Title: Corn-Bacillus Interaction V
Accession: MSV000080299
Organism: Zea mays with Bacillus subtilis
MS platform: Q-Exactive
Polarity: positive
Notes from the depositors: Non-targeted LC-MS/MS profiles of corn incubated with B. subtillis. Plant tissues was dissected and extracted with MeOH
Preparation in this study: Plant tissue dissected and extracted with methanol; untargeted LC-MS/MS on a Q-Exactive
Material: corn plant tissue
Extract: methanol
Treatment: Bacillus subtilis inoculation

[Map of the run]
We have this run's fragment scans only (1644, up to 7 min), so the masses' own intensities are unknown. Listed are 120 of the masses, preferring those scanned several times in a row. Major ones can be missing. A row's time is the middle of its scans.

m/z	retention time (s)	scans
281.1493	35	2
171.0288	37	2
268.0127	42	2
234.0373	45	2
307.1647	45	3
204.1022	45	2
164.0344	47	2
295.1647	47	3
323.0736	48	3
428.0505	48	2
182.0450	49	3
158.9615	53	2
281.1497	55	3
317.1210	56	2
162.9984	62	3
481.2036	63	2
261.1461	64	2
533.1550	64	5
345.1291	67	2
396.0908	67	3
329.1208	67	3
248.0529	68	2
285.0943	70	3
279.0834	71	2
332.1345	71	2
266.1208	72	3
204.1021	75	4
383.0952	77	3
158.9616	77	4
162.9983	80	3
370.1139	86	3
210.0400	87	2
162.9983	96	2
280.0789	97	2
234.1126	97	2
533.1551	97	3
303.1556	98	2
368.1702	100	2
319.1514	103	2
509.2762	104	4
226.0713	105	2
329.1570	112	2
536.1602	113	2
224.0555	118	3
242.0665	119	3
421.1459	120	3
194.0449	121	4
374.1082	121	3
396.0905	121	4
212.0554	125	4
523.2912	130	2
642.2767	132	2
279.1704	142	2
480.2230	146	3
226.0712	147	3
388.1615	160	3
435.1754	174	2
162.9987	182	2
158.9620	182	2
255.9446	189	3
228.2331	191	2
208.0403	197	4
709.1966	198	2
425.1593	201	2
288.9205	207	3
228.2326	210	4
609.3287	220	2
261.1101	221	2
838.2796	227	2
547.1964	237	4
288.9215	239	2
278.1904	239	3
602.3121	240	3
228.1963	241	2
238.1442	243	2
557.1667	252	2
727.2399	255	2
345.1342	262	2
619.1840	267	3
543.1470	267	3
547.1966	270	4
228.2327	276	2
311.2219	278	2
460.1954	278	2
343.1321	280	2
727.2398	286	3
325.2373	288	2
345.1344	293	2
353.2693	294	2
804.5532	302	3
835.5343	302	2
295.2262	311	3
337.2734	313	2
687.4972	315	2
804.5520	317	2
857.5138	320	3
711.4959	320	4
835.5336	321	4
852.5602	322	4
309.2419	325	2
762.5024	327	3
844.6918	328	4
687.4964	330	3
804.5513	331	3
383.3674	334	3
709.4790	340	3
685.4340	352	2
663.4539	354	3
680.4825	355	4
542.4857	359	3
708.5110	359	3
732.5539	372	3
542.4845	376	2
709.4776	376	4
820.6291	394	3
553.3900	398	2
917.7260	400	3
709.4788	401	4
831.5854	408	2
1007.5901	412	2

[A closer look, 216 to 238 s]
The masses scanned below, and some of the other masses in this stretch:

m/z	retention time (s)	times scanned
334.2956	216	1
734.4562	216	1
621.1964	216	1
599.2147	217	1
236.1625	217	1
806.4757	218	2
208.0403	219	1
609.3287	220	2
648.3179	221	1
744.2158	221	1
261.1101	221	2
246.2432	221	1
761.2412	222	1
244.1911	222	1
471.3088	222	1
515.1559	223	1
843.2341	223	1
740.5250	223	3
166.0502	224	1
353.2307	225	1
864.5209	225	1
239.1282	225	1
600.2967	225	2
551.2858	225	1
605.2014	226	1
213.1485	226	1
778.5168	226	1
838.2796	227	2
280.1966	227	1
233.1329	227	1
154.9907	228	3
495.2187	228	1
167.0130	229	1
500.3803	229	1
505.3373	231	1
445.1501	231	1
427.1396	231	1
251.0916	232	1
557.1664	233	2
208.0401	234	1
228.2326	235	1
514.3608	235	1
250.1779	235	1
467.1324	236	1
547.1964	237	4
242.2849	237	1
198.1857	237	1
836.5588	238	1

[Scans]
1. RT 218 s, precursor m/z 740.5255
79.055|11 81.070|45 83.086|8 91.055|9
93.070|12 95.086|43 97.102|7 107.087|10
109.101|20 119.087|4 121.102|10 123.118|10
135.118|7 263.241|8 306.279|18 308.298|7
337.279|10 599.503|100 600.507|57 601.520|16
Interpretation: Level 3: PE 36:4 | C41H74NO8P | [M+H]+. Sum composition; the individual chains are not resolved.
Peak formulas, by exact mass: 79.055 C6H7+ | 81.070 C6H9+ | 83.086 C6H11+ | 91.055 C7H7+ | 93.070 C7H9+ | 95.086 C7H11+ | 109.101 C8H13+ | 119.087 C9H11+ | 306.279 C20H36NO+ | 599.503 C39H67O4+ | 601.520 C39H69O4+

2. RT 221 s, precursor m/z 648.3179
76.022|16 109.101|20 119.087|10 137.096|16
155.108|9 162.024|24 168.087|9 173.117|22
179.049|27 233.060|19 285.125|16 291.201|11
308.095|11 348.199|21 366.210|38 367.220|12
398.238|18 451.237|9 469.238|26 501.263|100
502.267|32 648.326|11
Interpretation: Fragments with one fitting formula: 137.096 C9H13O+, 109.101 C8H13+.

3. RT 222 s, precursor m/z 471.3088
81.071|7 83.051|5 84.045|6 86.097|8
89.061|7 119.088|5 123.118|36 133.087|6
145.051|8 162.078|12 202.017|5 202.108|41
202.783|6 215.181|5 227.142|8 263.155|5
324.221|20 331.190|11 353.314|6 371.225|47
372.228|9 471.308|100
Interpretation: Ion formula probably C24H43N2O7+.

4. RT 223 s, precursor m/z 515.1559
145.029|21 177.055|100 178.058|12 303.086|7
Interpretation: C26H27O11+; most likely C26H26O11 as [M+H]+. No structure assigned.
Peak formulas, by exact mass: 145.029 C9H5O2+ | 177.055 C10H9O3+ | 303.086 C16H15O6+
Ranked candidates for C26H28O12 [M+H-H2O]+: COc1cc(C=CC(=O)OC2C(O)C(O)C(O)C(OC(=O)C=Cc3ccc(O)c(OC)c3)C2O)ccc1O (9%) | COc1cc(C=CC(=O)OC2C(O)C(O)C(OC(=O)C=Cc3ccc(O)c(OC)c3)C(O)C2O)ccc1O (6%) | none of these (85%)

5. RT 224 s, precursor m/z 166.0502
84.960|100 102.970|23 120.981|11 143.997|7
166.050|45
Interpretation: Probably not a sample metabolite as such: calcium adduct ion, CaC2H12N3O3+.

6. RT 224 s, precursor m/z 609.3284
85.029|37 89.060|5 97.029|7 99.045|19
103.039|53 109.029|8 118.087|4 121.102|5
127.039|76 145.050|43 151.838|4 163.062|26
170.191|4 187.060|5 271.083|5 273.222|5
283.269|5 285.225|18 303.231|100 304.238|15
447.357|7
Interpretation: Ion formula probably C32H49O11+. This scan alone may not settle the call.
Peak formulas, by exact mass: 85.029 C4H5O2+ | 89.060 C4H9O2+ | 97.029 C5H5O2+ | 99.045 C5H7O2+ | 103.039 C4H7O3+ | 109.029 C6H5O2+ | 121.102 C9H13+ | 127.039 C6H7O3+ | 145.050 C6H9O4+ | 187.060 C8H11O5+ | 273.222 C19H29O+ | 303.231 C20H31O2+

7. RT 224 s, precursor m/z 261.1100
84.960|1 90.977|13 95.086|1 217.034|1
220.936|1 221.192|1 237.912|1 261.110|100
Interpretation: The ion is C13H18NaO4+. Another ion of the same compound would help confirm this.

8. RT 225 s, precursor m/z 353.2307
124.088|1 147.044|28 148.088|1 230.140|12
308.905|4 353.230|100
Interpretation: Ion formula probably C20H33O5+. This scan alone may not settle the call.
Peak formulas, by exact mass: 147.044 C9H7O2+ | 353.230 C20H33O5+ precursor

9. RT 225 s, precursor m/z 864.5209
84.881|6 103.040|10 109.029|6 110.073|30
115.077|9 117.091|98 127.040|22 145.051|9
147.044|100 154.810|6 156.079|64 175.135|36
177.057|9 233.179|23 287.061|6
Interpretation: Fragments with one fitting formula: 109.029 C6H5O2+, 103.040 C4H7O3+.

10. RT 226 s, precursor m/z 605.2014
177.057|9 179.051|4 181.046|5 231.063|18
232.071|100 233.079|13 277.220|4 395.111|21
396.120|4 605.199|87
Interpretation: C31H34NaO11+; most likely C31H34O11 as [M+Na]+. No structure assigned.
Peak formulas, by exact mass: 181.046 C7H10NaO4+ | 231.063 C11H12NaO4+ | 232.071 C11H13NaO4+• | 233.079 C11H14NaO4+ | 605.199 C31H34NaO11+ precursor

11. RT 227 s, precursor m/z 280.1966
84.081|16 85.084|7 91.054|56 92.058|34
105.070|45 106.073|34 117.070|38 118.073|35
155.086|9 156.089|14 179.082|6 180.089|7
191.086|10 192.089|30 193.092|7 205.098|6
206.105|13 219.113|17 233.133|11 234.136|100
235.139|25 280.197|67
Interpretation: No confident match or formula.

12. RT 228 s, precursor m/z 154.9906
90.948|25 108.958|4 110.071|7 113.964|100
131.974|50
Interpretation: Likely inorganic or metal-containing ion.

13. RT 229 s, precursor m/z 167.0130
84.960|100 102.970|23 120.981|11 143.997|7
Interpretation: Likely inorganic or metal-containing ion.

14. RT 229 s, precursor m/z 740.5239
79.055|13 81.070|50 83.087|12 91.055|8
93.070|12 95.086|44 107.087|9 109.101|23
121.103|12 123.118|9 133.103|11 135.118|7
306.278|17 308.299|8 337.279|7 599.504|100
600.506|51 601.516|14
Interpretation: phosphatidylethanolamine; PE 36:4; C41H74NO8P; [M+H]+.
Peak formulas, by exact mass: 79.055 C6H7+ | 81.070 C6H9+ | 83.087 C6H11+ | 93.070 C7H9+ | 95.086 C7H11+ | 109.101 C8H13+ | 306.278 C20H36NO+ | 599.504 C39H67O4+ | 601.516 C39H69O4+

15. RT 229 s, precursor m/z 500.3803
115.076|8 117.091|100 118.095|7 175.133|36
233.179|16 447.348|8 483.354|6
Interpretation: [M+NH4]+ of C24H50O9, probably PPG (8), CC(O)COC(C)COC(C)COC(C)COC(C)COC(C)COC(C)COC(C)CO. Class: Organooxygen compounds.
Peak formulas, by exact mass: 115.076 C6H11O2+ | 117.091 C6H13O2+ | 175.133 C9H19O3+ | 233.179 C15H23NO+• | 483.354 C24H51O9+ (loss of NH3)
Ranked candidates for C24H50O9 [M+NH4]+: PPG (8), CC(O)COC(C)COC(C)COC(C)COC(C)COC(C)COC(C)COC(C)CO (77%) | OCCCOCCCOCCCOCCCOCCCOCCCOCCCOCCCO (5%) | CC(O)COC(C)COC(C)COC(C)COCC(C)OCC(C)OCC(C)OCC(C)O (4%) | none of these (14%)

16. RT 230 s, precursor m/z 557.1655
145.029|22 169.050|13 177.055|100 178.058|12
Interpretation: The ion is C28H29O12+.
Peak formulas, by exact mass: 145.029 C9H5O2+ | 169.050 C8H9O4+ | 177.055 C10H9O3+

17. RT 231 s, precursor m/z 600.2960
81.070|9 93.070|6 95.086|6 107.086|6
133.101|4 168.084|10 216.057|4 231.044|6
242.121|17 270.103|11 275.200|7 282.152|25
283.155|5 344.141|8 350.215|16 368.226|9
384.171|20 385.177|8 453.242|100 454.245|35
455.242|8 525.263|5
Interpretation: Ion formula probably C28H46N3O9S+. This scan alone may not settle the call.
Peak formulas, by exact mass: 81.070 C6H9+ | 93.070 C7H9+ | 95.086 C7H11+ | 107.086 C8H11+ | 133.101 C10H13+ | 168.084 C9H14NS+ | 242.121 C12H20NO2S+ | 270.103 C18H12N3+ | 275.200 C18H27O2+ | 282.152 C15H24NO2S+ | 350.215 C20H32NO2S+ | 368.226 C20H34NO3S+ | 384.171 C18H28N2O5S+• | 453.242 C23H37N2O5S+ | 525.263 C26H41N2O7S+ (loss of C2H5NO2)

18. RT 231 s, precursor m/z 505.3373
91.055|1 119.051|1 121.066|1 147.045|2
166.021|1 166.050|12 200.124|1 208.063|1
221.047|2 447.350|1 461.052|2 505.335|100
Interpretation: Elutes with scan 15, and the two masses fit one molecule, C24H50O9, as [M+NH4]+ there and [M+Na]+ here. That would make the ion C24H50NaO9+.

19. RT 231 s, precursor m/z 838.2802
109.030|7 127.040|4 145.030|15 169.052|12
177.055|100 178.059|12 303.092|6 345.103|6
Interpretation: [M+NH4]+ of C38H44O20: Smiglaside C (Not validated), COc1cc(C=CC(=O)OCC2OC(CO)(OC3OC(COC(C)=O)C(OC(C)=O)C(O)C3OC(C)=O)C(OC(=O)C=Cc3ccc(O)c(OC)c3)C2O)ccc1O, or an isomer much like it.
Peak formulas, by exact mass: 169.052 C11H7NO+• | 177.055 C10H9O3+ | 303.092 C9H19O11+ | 345.103 C11H21O12+
Ranked candidates for C38H44O20 [M+NH4]+: Smiglaside C (Not validated), COc1cc(C=CC(=O)OCC2OC(CO)(OC3OC(COC(C)=O)C(OC(C)=O)C(O)C3OC(C)=O)C(OC(=O)C=Cc3ccc(O)c(OC)c3)C2O)ccc1O (34%) | COc1cc(C=CC(=O)OCC2OC(COC(C)=O)(OC3OC(COC(C)=O)C(O)C(O)C3O)C(OC(=O)C=Cc3ccc(O)c(OC)c3)C2OC(C)=O)ccc1O (3%) | none of these (63%)

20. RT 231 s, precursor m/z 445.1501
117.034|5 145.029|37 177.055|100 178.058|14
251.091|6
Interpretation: [M+H]+ of C23H24O9; best candidate, uncertain: Diferuloyl glycerol, COc1cc(C=CC(=O)OCC(O)COC(=O)C=Cc2ccc(O)c(OC)c2)ccc1O. Class: Cinnamic acids and derivatives.
Peak formulas, by exact mass: 117.034 C8H5O+ | 145.029 C9H5O2+ | 177.055 C10H9O3+ | 251.091 C13H15O5+
Ranked candidates for C23H24O9 [M+H]+: Diferuloyl glycerol, COc1cc(C=CC(=O)OCC(O)COC(=O)C=Cc2ccc(O)c(OC)c2)ccc1O (61%) | 1,2-diferuloyl-glycerol, COc1cc(C=CC(=O)OCC(CO)OC(=O)C=Cc2ccc(O)c(OC)c2)ccc1O (26%) | none of these (13%)

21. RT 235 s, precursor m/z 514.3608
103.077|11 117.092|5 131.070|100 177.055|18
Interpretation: Ion formula probably C24H52NO10+.
Peak formulas, by exact mass: 131.070 C6H11O3+ | 177.055 C10H9O3+
Ranked candidates for C24H48O10 [M+NH4]+: CCCCCCOCCOCCOCCOCCOCCOCCOCCOCCC(=O)OC (11%) | none of these (89%)

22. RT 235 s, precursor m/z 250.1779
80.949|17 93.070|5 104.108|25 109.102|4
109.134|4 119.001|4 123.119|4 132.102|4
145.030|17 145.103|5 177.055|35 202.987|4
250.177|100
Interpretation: Ion formula probably C13H25NNaO2+. Another ion of the same compound would help confirm this.

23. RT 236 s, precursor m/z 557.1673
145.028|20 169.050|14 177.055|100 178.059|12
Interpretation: The ion is C28H29O12+.
Peak formulas, by exact mass: 145.028 C9H5O2+ | 169.050 C8H9O4+ | 177.055 C10H9O3+

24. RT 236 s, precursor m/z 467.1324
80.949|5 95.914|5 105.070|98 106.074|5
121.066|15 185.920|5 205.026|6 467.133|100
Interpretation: Appears at about the same time as scan 20, and together they fit one molecule, C23H24O9, as [M+H]+ there and [M+Na]+ here. [M+Na]+ of C23H24O9; best candidate, uncertain: Diferuloyl glycerol, COc1cc(C=CC(=O)OCC(O)COC(=O)C=Cc2ccc(O)c(OC)c2)ccc1O. Another ion of the same compound would help confirm this.
Peak formulas, by exact mass: 105.070 C8H9+ | 121.066 C8H9O+ | 467.133 C23H24NaO9+ precursor

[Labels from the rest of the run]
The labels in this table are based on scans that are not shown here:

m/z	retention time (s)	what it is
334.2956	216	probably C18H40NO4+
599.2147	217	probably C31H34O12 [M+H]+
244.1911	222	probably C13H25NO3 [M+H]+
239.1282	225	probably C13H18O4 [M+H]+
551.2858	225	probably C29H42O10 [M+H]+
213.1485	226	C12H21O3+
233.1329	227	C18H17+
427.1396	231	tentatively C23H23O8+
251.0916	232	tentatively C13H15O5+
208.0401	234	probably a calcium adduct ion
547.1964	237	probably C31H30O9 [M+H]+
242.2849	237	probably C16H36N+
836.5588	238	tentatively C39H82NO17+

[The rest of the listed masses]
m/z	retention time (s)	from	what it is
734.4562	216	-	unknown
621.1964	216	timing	probably [M+Na]+ of the molecule that gives 599.2147 (C31H34O12)
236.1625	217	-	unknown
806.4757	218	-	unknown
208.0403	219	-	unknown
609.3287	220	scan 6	tentatively C32H49O11+
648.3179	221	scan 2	unknown
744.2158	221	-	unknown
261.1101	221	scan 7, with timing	probably [M+Na]+ of the molecule that gives 239.1282 (C13H18O4)
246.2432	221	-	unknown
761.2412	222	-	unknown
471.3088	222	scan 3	tentatively C24H43N2O7+
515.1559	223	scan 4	probably C26H26O11 [M+H]+
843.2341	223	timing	probably [M+Na]+ of the molecule that gives 838.2796 (Smiglaside C (Not validated) or an isomer)
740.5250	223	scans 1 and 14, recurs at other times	PE 36:4, C41H74NO8P [M+H]+ (perhaps background, or a peak's tail)
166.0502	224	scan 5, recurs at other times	probably a calcium adduct ion (perhaps background, or a peak's tail)
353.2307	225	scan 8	tentatively C20H33O5+
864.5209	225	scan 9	unknown
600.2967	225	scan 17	tentatively C28H46N3O9S+
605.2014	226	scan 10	probably C31H34O11 [M+Na]+
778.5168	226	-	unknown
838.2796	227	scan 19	Smiglaside C (Not validated) or an isomer, C38H44O20 [M+NH4]+
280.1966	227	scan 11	unknown
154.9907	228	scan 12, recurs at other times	probably an inorganic or metal-containing ion (perhaps background, or a peak's tail)
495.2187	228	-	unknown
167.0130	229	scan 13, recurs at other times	probably an inorganic or metal-containing ion (perhaps background, or a peak's tail)
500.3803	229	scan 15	likely PPG (8), C24H50O9 [M+NH4]+, usually a lab contaminant
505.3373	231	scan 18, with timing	probably [M+Na]+ of the molecule that gives 500.3803 (likely PPG (8)), usually a lab contaminant
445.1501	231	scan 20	tentatively Diferuloyl glycerol, C23H24O9 [M+H]+
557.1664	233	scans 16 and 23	C28H29O12+
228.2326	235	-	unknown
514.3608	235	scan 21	tentatively C24H52NO10+
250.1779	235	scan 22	tentatively C13H25NNaO2+
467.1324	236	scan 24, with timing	probably [M+Na]+ of the molecule that gives 445.1501 (tentatively Diferuloyl glycerol)
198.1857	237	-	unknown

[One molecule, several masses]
- At 217 s, 2 masses probably come from one molecule, C31H34O12: 599.2147 [M+H]+ and 621.1964 [M+Na]+.
- At 225 s, 2 masses probably come from one molecule, C13H18O4: 239.1282 [M+H]+ and 261.1101 [M+Na]+.
- At 227 s, 2 masses probably come from one molecule, Smiglaside C (Not validated) or an isomer (C38H44O20): 838.2796 [M+NH4]+ and 843.2341 [M+Na]+.
- At 229 s, 2 masses probably come from one molecule, likely PPG (8) (C24H50O9), usually a lab contaminant: 500.3803 [M+NH4]+ and 505.3373 [M+Na]+.
- At 231 s, 2 masses probably come from one molecule, tentatively Diferuloyl glycerol (C23H24O9): 445.1501 [M+H]+ and 467.1324 [M+Na]+.